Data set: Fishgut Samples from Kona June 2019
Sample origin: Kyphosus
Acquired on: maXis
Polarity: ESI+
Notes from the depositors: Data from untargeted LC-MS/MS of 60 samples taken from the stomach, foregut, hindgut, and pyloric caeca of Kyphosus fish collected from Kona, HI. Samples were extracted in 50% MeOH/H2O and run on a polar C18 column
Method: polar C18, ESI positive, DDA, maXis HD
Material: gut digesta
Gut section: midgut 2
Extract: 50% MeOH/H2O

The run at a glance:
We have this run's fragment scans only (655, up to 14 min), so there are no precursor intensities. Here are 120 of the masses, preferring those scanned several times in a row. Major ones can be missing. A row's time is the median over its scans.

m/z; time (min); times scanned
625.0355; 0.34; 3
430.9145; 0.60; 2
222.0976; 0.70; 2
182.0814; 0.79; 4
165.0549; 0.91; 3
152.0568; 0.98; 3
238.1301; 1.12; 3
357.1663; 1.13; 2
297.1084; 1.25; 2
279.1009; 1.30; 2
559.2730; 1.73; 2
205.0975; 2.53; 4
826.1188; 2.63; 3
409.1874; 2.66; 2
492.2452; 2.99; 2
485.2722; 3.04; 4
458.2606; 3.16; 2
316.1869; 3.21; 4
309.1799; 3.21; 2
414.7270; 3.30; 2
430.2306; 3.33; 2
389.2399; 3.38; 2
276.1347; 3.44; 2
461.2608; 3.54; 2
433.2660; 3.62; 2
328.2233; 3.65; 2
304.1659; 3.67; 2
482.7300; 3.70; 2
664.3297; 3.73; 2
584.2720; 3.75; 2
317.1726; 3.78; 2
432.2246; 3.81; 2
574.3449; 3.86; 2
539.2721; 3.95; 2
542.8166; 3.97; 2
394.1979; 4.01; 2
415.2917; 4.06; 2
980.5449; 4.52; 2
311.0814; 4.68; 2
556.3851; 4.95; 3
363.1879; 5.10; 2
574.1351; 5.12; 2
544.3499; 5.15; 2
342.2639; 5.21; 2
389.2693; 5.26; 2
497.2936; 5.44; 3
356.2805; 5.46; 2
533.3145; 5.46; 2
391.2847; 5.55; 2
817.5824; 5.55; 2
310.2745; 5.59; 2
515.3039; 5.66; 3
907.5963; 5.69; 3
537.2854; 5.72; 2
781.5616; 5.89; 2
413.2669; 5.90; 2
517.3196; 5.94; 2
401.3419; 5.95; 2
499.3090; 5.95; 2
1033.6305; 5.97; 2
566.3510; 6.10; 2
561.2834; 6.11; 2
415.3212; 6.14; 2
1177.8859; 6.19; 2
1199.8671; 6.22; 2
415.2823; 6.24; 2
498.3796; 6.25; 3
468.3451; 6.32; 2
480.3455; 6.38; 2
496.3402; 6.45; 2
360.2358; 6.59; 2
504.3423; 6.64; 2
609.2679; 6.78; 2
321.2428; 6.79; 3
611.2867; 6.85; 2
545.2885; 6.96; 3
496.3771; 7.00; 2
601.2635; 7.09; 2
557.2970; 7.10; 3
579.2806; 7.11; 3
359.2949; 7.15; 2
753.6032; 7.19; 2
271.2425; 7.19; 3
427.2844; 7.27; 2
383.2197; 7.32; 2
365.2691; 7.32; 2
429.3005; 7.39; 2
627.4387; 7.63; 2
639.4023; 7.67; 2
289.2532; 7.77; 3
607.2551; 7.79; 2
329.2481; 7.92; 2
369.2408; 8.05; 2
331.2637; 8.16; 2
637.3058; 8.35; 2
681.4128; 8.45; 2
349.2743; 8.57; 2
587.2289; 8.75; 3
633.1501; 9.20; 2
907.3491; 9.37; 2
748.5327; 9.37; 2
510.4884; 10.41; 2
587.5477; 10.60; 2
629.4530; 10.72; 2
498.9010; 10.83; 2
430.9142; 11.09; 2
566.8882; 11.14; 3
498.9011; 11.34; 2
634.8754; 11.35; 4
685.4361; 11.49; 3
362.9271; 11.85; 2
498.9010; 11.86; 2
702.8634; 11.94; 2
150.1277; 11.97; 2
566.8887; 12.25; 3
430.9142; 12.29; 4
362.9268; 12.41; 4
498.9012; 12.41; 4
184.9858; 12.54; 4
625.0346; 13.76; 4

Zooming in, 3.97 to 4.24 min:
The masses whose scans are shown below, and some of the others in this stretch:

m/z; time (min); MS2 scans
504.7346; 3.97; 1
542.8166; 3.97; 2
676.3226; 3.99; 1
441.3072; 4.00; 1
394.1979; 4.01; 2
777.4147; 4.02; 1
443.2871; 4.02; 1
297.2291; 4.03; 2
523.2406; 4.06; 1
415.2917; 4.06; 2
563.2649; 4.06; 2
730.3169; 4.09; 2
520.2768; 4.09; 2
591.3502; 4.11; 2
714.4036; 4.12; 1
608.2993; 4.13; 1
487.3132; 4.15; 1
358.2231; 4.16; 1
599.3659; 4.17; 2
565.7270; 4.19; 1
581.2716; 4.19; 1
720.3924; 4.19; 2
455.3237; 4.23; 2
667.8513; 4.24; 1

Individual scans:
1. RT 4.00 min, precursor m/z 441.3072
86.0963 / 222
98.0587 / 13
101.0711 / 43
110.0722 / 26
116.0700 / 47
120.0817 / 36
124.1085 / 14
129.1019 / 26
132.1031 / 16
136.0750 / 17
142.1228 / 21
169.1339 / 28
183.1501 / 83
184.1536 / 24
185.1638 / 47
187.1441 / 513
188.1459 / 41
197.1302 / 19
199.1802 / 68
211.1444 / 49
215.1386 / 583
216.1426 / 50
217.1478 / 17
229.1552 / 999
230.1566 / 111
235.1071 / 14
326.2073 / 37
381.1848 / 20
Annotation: C22H41N4O5+; most likely C22H40N4O5 as [M+H]+. No structure assigned.
Assigned peaks:
- m/z 86.0963 C5H12N+
- m/z 101.0711 C4H9N2O+
- m/z 116.0700 C5H10NO2+
- m/z 183.1501 C10H19N2O+
- m/z 187.1441 C9H19N2O2+
- m/z 199.1802 C11H23N2O+
- m/z 211.1444 C11H19N2O2+
- m/z 215.1386 C10H19N2O3+
- m/z 229.1552 C11H21N2O3+

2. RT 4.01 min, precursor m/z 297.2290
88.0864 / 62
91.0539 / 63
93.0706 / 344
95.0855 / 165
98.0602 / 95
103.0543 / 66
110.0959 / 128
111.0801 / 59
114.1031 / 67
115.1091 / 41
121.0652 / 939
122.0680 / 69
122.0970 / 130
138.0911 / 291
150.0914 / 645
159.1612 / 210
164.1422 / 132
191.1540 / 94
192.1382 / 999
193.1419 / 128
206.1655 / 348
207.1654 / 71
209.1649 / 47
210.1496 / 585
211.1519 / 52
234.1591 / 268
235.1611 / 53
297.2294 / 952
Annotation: Level 4: C15H28N4O2 | [M+H]+.
Assigned peaks:
- m/z 88.0864 C3H10N3+
- m/z 91.0539 C7H7+
- m/z 93.0706 C7H9+
- m/z 95.0855 C7H11+
- m/z 98.0602 C5H8NO+
- m/z 103.0543 C8H7+
- m/z 110.0959 C7H12N+
- m/z 111.0801 C7H11O+
- m/z 114.1031 C5H12N3+
- m/z 121.0652 C8H9O+
- m/z 122.0970 C8H12N+
- m/z 138.0911 C8H12NO+
- m/z 150.0914 C9H12NO+
- m/z 159.1612 C7H19N4+
- m/z 191.1540 C12H19N2+
- m/z 192.1382 C12H18NO+
- m/z 206.1655 C12H20N3+ (C3H9NO2 lost)
- m/z 209.1649 C12H21N2O+ (C3H8N2O lost)
- m/z 210.1496 C12H20NO2+ (C3H9N3 lost)
- m/z 297.2294 C15H29N4O2+ precursor

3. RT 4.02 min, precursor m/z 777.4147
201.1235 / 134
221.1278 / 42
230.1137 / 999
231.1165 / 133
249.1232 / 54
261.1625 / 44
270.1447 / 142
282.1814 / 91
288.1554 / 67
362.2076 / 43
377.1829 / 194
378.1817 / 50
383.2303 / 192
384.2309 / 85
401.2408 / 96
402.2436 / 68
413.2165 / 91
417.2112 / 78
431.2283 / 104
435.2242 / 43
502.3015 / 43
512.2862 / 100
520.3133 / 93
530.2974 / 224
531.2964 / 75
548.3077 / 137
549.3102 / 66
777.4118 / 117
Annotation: C36H57N8O11+; most likely C36H56N8O11 as [M+H]+. No structure assigned. Class: Carboxylic acids and derivatives.
Assigned peaks:
- m/z 201.1235 C9H17N2O3+
- m/z 221.1278 C12H17N2O2+
- m/z 230.1137 C9H16N3O4+
- m/z 249.1232 C13H17N2O3+
- m/z 270.1447 C12H20N3O4+
- m/z 282.1814 C14H24N3O3+
- m/z 288.1554 C12H22N3O5+
- m/z 362.2076 C19H28N3O4+
- m/z 378.1817 C22H24N3O3+
- m/z 413.2165 C21H33O8+
- m/z 531.2964 C30H43O8+
- m/z 777.4118 C36H57N8O11+ precursor

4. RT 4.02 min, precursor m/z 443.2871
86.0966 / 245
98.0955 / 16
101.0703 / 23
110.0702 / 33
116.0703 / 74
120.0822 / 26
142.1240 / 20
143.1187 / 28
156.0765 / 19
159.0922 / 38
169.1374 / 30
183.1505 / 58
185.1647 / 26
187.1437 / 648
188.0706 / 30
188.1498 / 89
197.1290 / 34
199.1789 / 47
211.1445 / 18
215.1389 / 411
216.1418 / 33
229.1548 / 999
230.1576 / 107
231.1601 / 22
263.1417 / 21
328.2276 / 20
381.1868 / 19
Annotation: C21H39N4O6+; most likely C21H38N4O6 as [M+H]+. No structure assigned.
Assigned peaks:
- m/z 86.0966 C5H12N+
- m/z 116.0703 C5H10NO2+
- m/z 187.1437 C9H19N2O2+
- m/z 215.1389 C10H19N2O3+
- m/z 229.1548 C11H21N2O3+

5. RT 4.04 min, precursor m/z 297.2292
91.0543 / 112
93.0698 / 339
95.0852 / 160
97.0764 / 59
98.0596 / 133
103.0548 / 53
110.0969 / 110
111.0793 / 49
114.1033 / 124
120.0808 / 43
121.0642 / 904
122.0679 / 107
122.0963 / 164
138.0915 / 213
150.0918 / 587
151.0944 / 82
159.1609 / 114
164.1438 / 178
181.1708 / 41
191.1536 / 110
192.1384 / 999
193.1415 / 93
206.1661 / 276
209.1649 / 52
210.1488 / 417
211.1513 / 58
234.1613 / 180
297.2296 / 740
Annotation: Candidate ion formulas, none certain: C15H29N4O2+, score 0.89. The first would be C15H28N4O2 as [M+H]+. Assuming C15H29N4O2+: assigned ions: 210.1488 C12H20NO2+, 209.1649 C12H21N2O+, 206.1661 C12H20N3+, 192.1384 C12H18NO+, 191.1536 C12H19N2+, 181.1708 C11H21N2+, 164.1438 C11H18N+, 159.1609 C7H19N4+, 150.0918 C9H12NO+, 138.0915 C8H12NO+, 122.0963 C8H12N+, 121.0642 C8H9O+, 120.0808 C8H10N+, 114.1033 C5H12N3+, 110.0969 C7H12N+, 103.0548 C8H7+, 98.0596 C5H8NO+, 97.0764 C5H9N2+, 95.0852 C7H11+, 93.0698 C7H9+, 91.0543 C7H7+. Mass differences fit C3H9NO2 to 206.1661.

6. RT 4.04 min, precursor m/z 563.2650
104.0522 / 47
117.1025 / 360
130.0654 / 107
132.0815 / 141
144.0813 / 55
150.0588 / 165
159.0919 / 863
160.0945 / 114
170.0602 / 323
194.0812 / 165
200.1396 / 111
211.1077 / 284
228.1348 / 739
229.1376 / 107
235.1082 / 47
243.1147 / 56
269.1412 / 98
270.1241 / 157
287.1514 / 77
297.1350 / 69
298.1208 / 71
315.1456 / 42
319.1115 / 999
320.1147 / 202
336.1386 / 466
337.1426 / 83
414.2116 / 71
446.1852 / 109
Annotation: C26H39N6O6S+; most likely C26H38N6O6S as [M+H]+. No structure assigned. Class: Polypeptides.
Ranked candidates for C26H38N6O6S [M+H]+:
- CSCCC(NC(=O)C(Cc1c[nH]c2ccccc12)NC(=O)C(CCC(N)=O)NC(=O)C(N)C(C)C)C(=O)O (in silico) (0.23)
- something else (0.77)
Assigned peaks:
- m/z 104.0522 C4H10NS+
- m/z 117.1025 C5H13N2O+
- m/z 130.0654 C9H8N+
- m/z 132.0815 C9H10N+
- m/z 144.0813 C10H10N+
- m/z 150.0588 C5H12NO2S+
- m/z 159.0919 C10H11N2+
- m/z 194.0812 C10H12NO3+
- m/z 200.1396 C9H18N3O2+
- m/z 211.1077 C10H15N2O3+
- m/z 228.1348 C10H18N3O3+
- m/z 235.1082 C12H15N2O3+
- m/z 287.1514 C15H19N4O2+
- m/z 319.1115 C16H19N2O3S+
- m/z 446.1852 C21H28N5O4S+

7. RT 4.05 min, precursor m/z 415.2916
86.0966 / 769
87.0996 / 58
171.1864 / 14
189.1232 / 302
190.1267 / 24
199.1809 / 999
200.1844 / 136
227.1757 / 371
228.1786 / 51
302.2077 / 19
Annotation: C20H39N4O5+; most likely C20H38N4O5 as [M+H]+. No structure assigned. Class: Polypeptides.
Assigned peaks:
- m/z 86.0966 C5H12N+
- m/z 189.1232 C8H17N2O3+
- m/z 199.1809 C11H23N2O+
- m/z 227.1757 C12H23N2O2+

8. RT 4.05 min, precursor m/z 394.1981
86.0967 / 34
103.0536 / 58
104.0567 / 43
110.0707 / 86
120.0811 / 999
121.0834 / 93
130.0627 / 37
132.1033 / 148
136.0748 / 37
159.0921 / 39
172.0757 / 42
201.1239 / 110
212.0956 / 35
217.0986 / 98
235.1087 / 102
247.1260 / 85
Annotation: C19H28N3O6+; most likely C19H27N3O6 as [M+H]+. No structure assigned. Class: Polypeptides.
Ranked candidates for C19H27N3O6 [M+H]+:
- Phe-Asp-Ile, CCC(C)C(NC(=O)C(CC(=O)O)NC(=O)C(N)Cc1ccccc1)C(=O)O (0.19)
- Phe-Asp-Leu, CC(C)CC(NC(=O)C(CC(=O)O)NC(=O)C(N)Cc1ccccc1)C(=O)O (0.13)
- something else (0.68)
Assigned peaks:
- m/z 103.0536 C8H7+
- m/z 110.0707 C5H8N3+
- m/z 120.0811 C8H10N+
- m/z 172.0757 C11H10NO+
- m/z 201.1239 C9H17N2O3+
- m/z 235.1087 C12H15N2O3+

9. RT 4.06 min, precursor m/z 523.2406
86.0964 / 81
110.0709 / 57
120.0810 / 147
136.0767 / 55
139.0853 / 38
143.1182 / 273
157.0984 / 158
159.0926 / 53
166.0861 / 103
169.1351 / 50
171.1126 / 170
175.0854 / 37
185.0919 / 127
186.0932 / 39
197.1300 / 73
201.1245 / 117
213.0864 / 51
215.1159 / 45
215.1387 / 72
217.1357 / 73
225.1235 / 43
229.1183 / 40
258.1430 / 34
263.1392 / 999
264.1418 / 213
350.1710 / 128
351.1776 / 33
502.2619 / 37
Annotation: Low-mass fragments fit 143.1182 C7H15N2O+, 120.0810 C8H10N+, 110.0709 C5H8N3+, 86.0964 C5H12N+.

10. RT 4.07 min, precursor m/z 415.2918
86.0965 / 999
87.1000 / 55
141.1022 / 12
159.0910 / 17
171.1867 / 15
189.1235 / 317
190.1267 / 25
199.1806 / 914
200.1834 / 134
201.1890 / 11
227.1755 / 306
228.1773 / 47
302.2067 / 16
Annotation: C20H39N4O5+; most likely C20H38N4O5 as [M+H]+. No structure assigned. Class: Polypeptides.
Assigned peaks:
- m/z 86.0965 C5H12N+
- m/z 189.1235 C8H17N2O3+
- m/z 199.1806 C11H23N2O+
- m/z 227.1755 C12H23N2O2+

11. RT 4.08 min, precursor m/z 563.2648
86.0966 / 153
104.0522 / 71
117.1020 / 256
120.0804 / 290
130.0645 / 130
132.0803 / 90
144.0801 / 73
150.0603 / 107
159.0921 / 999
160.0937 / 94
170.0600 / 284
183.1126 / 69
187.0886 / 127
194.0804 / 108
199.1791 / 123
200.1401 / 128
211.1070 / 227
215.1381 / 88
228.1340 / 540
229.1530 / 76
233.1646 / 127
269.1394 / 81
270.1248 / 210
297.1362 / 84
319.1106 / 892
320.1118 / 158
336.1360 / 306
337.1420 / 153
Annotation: C26H39N6O6S+; most likely C26H38N6O6S as [M+H]+. No structure assigned. Class: Polypeptides.
Ranked candidates for C26H38N6O6S [M+H]+:
- CSCCC(NC(=O)C(Cc1c[nH]c2ccccc12)NC(=O)C(CCC(N)=O)NC(=O)C(N)C(C)C)C(=O)O (in silico) (0.23)
- something else (0.77)
Assigned peaks:
- m/z 86.0966 C5H12N+
- m/z 104.0522 C4H10NS+
- m/z 117.1020 C5H13N2O+
- m/z 120.0804 C8H10N+
- m/z 130.0645 C9H8N+
- m/z 132.0803 C9H10N+
- m/z 144.0801 C10H10N+
- m/z 159.0921 C10H11N2+
- m/z 183.1126 C9H15N2O2+
- m/z 200.1401 C9H18N3O2+
- m/z 211.1070 C10H15N2O3+
- m/z 228.1340 C10H18N3O3+
- m/z 233.1646 C14H21N2O+
- m/z 319.1106 C16H19N2O3S+

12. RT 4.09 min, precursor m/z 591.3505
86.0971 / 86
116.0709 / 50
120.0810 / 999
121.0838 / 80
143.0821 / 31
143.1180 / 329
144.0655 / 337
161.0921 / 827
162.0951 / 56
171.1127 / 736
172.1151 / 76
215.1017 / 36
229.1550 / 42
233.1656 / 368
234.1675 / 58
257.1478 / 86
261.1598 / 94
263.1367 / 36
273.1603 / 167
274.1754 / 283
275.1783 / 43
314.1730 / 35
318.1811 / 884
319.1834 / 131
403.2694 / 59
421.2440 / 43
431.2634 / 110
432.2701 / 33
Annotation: C29H47N6O7+; most likely C29H46N6O7 as [M+H]+. No structure assigned. Class: Polypeptides.
Assigned peaks:
- m/z 86.0971 C5H12N+
- m/z 116.0709 C5H10NO2+
- m/z 120.0810 C8H10N+
- m/z 143.1180 C7H15N2O+
- m/z 144.0655 C6H10NO3+
- m/z 161.0921 C6H13N2O3+
- m/z 171.1127 C8H15N2O2+
- m/z 229.1550 C11H21N2O3+
- m/z 233.1656 C14H21N2O+
- m/z 261.1598 C15H21N2O2+
- m/z 273.1603 C16H21N2O2+
- m/z 318.1811 C17H24N3O3+
- m/z 421.2440 C21H33N4O5+

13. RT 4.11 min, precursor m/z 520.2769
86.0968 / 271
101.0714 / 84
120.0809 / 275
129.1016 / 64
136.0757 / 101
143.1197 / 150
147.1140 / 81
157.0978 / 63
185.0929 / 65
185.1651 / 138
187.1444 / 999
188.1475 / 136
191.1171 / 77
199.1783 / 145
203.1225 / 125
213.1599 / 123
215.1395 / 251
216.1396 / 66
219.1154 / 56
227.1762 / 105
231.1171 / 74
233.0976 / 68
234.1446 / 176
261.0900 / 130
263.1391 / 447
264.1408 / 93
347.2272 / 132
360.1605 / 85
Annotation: Tentative composition C25H38N5O7+.
Assigned peaks:
- m/z 86.0968 C5H12N+
- m/z 101.0714 C4H9N2O+
- m/z 120.0809 C8H10N+
- m/z 129.1016 C6H13N2O+
- m/z 136.0757 C8H10NO+
- m/z 157.0978 C7H13N2O2+
- m/z 185.0929 C8H13N2O3+
- m/z 185.1651 C10H21N2O+
- m/z 187.1444 C9H19N2O2+
- m/z 213.1599 C11H21N2O2+
- m/z 215.1395 C10H19N2O3+
- m/z 227.1762 C12H23N2O2+
- m/z 231.1171 C18H15+
- m/z 234.1446 C9H20N3O4+
- m/z 261.0900 C16H11N3O+•
- m/z 263.1391 C14H19N2O3+
- m/z 360.1605 C23H22NO3+

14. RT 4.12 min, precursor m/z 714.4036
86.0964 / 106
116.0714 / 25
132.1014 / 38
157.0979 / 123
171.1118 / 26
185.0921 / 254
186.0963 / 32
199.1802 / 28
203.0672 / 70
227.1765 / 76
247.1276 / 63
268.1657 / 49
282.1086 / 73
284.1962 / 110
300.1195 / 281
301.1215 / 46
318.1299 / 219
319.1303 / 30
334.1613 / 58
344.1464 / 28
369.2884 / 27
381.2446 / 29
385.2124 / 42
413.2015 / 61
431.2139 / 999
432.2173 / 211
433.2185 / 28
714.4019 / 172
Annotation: C32H56N7O11+; most likely C32H55N7O11 as [M+H]+. No structure assigned.
Assigned peaks:
- m/z 86.0964 C5H12N+
- m/z 157.0979 C7H13N2O2+
- m/z 185.0921 C8H13N2O3+
- m/z 227.1765 C12H23N2O2+
- m/z 268.1657 C13H22N3O3+
- m/z 282.1086 C12H16N3O5+
- m/z 284.1962 C14H26N3O3+
- m/z 318.1299 C12H20N3O7+
- m/z 413.2015 C17H33O11+
- m/z 431.2139 C18H31N4O8+
- m/z 714.4019 C32H56N7O11+ precursor

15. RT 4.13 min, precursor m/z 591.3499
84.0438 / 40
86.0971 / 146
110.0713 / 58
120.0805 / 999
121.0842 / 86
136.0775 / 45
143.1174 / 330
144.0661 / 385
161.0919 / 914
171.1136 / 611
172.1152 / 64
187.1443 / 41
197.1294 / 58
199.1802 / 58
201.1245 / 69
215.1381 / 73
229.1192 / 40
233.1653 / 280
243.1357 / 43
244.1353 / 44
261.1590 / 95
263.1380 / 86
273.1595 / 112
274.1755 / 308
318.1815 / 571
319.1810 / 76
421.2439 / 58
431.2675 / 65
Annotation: C29H47N6O7+; most likely C29H46N6O7 as [M+H]+. No structure assigned. Class: Polypeptides.
Assigned peaks:
- m/z 84.0438 C4H6NO+
- m/z 86.0971 C5H12N+
- m/z 110.0713 C5H8N3+
- m/z 120.0805 C8H10N+
- m/z 143.1174 C7H15N2O+
- m/z 144.0661 C6H10NO3+
- m/z 161.0919 C6H13N2O3+
- m/z 171.1136 C8H15N2O2+
- m/z 187.1443 C9H19N2O2+
- m/z 197.1294 C10H17N2O2+
- m/z 199.1802 C11H23N2O+
- m/z 201.1245 C9H17N2O3+
- m/z 233.1653 C14H21N2O+
- m/z 243.1357 C12H15N6+
- m/z 273.1595 C16H21N2O2+
- m/z 274.1755 C12H24N3O4+
- m/z 318.1815 C17H24N3O3+
- m/z 319.1810 C21H23N2O+
- m/z 421.2439 C21H33N4O5+

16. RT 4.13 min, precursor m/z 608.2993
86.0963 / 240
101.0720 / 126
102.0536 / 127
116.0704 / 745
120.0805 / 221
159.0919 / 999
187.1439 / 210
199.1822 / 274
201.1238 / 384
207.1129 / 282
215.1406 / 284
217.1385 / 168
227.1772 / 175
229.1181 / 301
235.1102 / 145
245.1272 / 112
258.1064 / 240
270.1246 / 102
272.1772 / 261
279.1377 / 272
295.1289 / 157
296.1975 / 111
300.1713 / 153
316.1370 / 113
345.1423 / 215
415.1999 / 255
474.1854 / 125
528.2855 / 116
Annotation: Low-mass fragments fit 159.0919 C10H11N2+, 120.0805 C8H10N+, 116.0704 C5H10NO2+, 86.0963 C5H12N+.

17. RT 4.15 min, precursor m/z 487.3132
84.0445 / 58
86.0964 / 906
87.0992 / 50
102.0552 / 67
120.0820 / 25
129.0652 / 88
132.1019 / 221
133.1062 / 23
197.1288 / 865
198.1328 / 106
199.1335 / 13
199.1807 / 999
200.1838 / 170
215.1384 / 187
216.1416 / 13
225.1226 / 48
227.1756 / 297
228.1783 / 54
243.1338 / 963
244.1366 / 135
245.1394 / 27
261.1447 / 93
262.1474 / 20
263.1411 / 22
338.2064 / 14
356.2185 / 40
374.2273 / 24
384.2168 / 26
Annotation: C23H43N4O7+; most likely C23H42N4O7 as [M+H]+. No structure assigned.
Assigned peaks:
- m/z 84.0445 C4H6NO+
- m/z 86.0964 C5H12N+
- m/z 102.0552 C4H8NO2+
- m/z 129.0652 C5H9N2O2+
- m/z 132.1019 C6H14NO2+
- m/z 197.1288 C10H17N2O2+
- m/z 199.1807 C11H23N2O+
- m/z 215.1384 C10H19N2O3+
- m/z 227.1756 C12H23N2O2+
- m/z 243.1338 C11H19N2O4+
- m/z 261.1447 C11H21N2O5+

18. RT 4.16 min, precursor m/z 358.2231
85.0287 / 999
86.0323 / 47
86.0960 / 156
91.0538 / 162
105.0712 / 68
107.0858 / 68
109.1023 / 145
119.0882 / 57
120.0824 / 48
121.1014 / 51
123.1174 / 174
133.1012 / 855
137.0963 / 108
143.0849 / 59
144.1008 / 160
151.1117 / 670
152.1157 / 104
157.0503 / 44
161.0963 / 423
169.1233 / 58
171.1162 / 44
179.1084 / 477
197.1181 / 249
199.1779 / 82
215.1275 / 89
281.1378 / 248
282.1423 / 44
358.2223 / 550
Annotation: acylcarnitine; CAR 11:2;O2; C18H31NO6; [M+H]+. The places of the oxygens and of any double bond are not determined.
Assigned peaks:
- m/z 85.0287 C4H5O2+
- m/z 86.0960 C5H12N+
- m/z 91.0538 C7H7+
- m/z 107.0858 C8H11+
- m/z 109.1023 C8H13+
- m/z 121.1014 C9H13+
- m/z 123.1174 C9H15+
- m/z 133.1012 C10H13+
- m/z 137.0963 C9H13O+
- m/z 143.0849 C11H11+
- m/z 151.1117 C10H15O+
- m/z 157.0503 C7H9O4+
- m/z 161.0963 C11H13O+
- m/z 169.1233 C10H17O2+
- m/z 171.1162 C13H15+
- m/z 197.1181 C11H17O3+
- m/z 215.1275 C11H19O4+
- m/z 281.1378 C15H21O5+
- m/z 358.2223 C18H32NO6+ precursor

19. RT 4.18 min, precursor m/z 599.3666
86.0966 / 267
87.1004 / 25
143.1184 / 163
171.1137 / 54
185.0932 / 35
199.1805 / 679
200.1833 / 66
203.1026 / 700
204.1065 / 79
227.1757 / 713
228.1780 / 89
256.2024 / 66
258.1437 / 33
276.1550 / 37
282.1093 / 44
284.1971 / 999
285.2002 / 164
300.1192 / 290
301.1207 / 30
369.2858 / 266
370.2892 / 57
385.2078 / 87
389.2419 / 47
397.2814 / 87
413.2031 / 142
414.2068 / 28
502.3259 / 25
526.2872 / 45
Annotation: Low-mass fragments fit 143.1184 C7H15N2O+, 86.0966 C5H12N+.

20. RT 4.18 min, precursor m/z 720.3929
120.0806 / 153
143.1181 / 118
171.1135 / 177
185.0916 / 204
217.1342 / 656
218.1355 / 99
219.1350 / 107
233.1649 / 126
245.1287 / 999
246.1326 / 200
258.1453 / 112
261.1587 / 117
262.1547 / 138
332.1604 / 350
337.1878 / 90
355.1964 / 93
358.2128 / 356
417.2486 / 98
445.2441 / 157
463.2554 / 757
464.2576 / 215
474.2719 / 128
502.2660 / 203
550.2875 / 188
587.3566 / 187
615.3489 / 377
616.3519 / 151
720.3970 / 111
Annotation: Low-mass fragments fit 171.1135 C8H15N2O2+, 143.1181 C7H15N2O+, 120.0806 C8H10N+.

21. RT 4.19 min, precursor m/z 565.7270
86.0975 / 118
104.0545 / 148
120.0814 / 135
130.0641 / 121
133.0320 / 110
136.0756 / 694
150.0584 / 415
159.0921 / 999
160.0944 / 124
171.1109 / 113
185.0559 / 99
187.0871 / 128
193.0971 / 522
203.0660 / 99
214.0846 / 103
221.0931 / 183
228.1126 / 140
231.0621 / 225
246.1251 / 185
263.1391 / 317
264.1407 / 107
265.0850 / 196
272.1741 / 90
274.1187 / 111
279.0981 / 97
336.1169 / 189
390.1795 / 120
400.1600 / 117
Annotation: Low-mass fragments fit 159.0921 C10H11N2+, 136.0756 C8H10NO+, 120.0814 C8H10N+.

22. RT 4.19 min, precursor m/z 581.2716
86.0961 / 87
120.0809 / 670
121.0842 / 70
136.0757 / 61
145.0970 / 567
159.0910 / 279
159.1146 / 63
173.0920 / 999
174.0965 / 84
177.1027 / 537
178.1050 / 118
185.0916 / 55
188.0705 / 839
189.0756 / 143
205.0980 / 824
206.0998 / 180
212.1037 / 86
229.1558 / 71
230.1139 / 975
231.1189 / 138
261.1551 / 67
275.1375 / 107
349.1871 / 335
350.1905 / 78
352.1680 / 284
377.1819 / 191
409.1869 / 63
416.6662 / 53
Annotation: C29H37N6O7+; most likely C29H36N6O7 as [M+H]+. No structure assigned. Class: Polypeptides.
Ranked candidates for C29H36N6O7 [M+H]+:
- CC(NC(=O)C(N)C(C)O)C(=O)NCC(=O)NC(Cc1ccccc1)C(=O)NC(Cc1c[nH]c2ccccc12)C(=O)O (in silico) (0.14)
- something else (0.86)
Assigned peaks:
- m/z 86.0961 C5H12N+
- m/z 120.0809 C8H10N+
- m/z 136.0757 C8H10NO+
- m/z 145.0970 C6H13N2O2+
- m/z 159.0910 C10H11N2+
- m/z 173.0920 C7H13N2O3+
- m/z 177.1027 C10H13N2O+
- m/z 185.0916 C8H13N2O3+
- m/z 188.0705 C11H10NO2+
- m/z 205.0980 C11H13N2O2+
- m/z 212.1037 C9H14N3O3+
- m/z 229.1558 C11H21N2O3+
- m/z 230.1139 C9H16N3O4+
- m/z 261.1551 C10H21N4O4+
- m/z 349.1871 C17H25N4O4+
- m/z 377.1819 C18H25N4O5+
- m/z 409.1869 C22H25N4O4+

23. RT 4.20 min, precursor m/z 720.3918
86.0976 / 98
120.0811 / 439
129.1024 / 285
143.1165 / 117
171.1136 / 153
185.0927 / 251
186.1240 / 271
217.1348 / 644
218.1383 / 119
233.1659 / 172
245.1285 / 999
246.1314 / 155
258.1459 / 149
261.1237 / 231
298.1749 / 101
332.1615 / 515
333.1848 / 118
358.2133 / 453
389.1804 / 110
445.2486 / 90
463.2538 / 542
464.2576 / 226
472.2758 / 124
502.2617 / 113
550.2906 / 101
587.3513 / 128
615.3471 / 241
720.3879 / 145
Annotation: Low-mass fragments fit 129.1024 C6H13N2O+, 120.0811 C8H10N+.

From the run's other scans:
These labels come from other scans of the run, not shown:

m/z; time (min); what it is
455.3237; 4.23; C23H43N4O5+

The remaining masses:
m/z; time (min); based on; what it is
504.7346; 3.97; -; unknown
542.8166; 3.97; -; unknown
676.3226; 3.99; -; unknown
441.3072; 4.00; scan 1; probably C22H40N4O5 [M+H]+
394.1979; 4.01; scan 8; probably C19H27N3O6 [M+H]+
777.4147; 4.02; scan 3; probably C36H56N8O11 [M+H]+
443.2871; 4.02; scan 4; probably C21H38N4O6 [M+H]+
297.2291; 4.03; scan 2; probably C15H28N4O2 [M+H]+
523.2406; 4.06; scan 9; unknown
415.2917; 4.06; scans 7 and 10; probably C20H38N4O5 [M+H]+
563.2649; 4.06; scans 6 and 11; probably C26H38N6O6S [M+H]+
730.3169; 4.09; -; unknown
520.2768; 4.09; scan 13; tentatively C25H38N5O7+
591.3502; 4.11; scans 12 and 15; probably C29H46N6O7 [M+H]+
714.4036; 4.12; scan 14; probably C32H55N7O11 [M+H]+
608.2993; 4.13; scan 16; unknown
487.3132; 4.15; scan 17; probably C23H42N4O7 [M+H]+
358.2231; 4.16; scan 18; CAR 11:2;O2, C18H31NO6 [M+H]+
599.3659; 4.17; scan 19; unknown
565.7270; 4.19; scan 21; unknown
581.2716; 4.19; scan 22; probably C29H36N6O7 [M+H]+
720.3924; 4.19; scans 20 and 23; unknown
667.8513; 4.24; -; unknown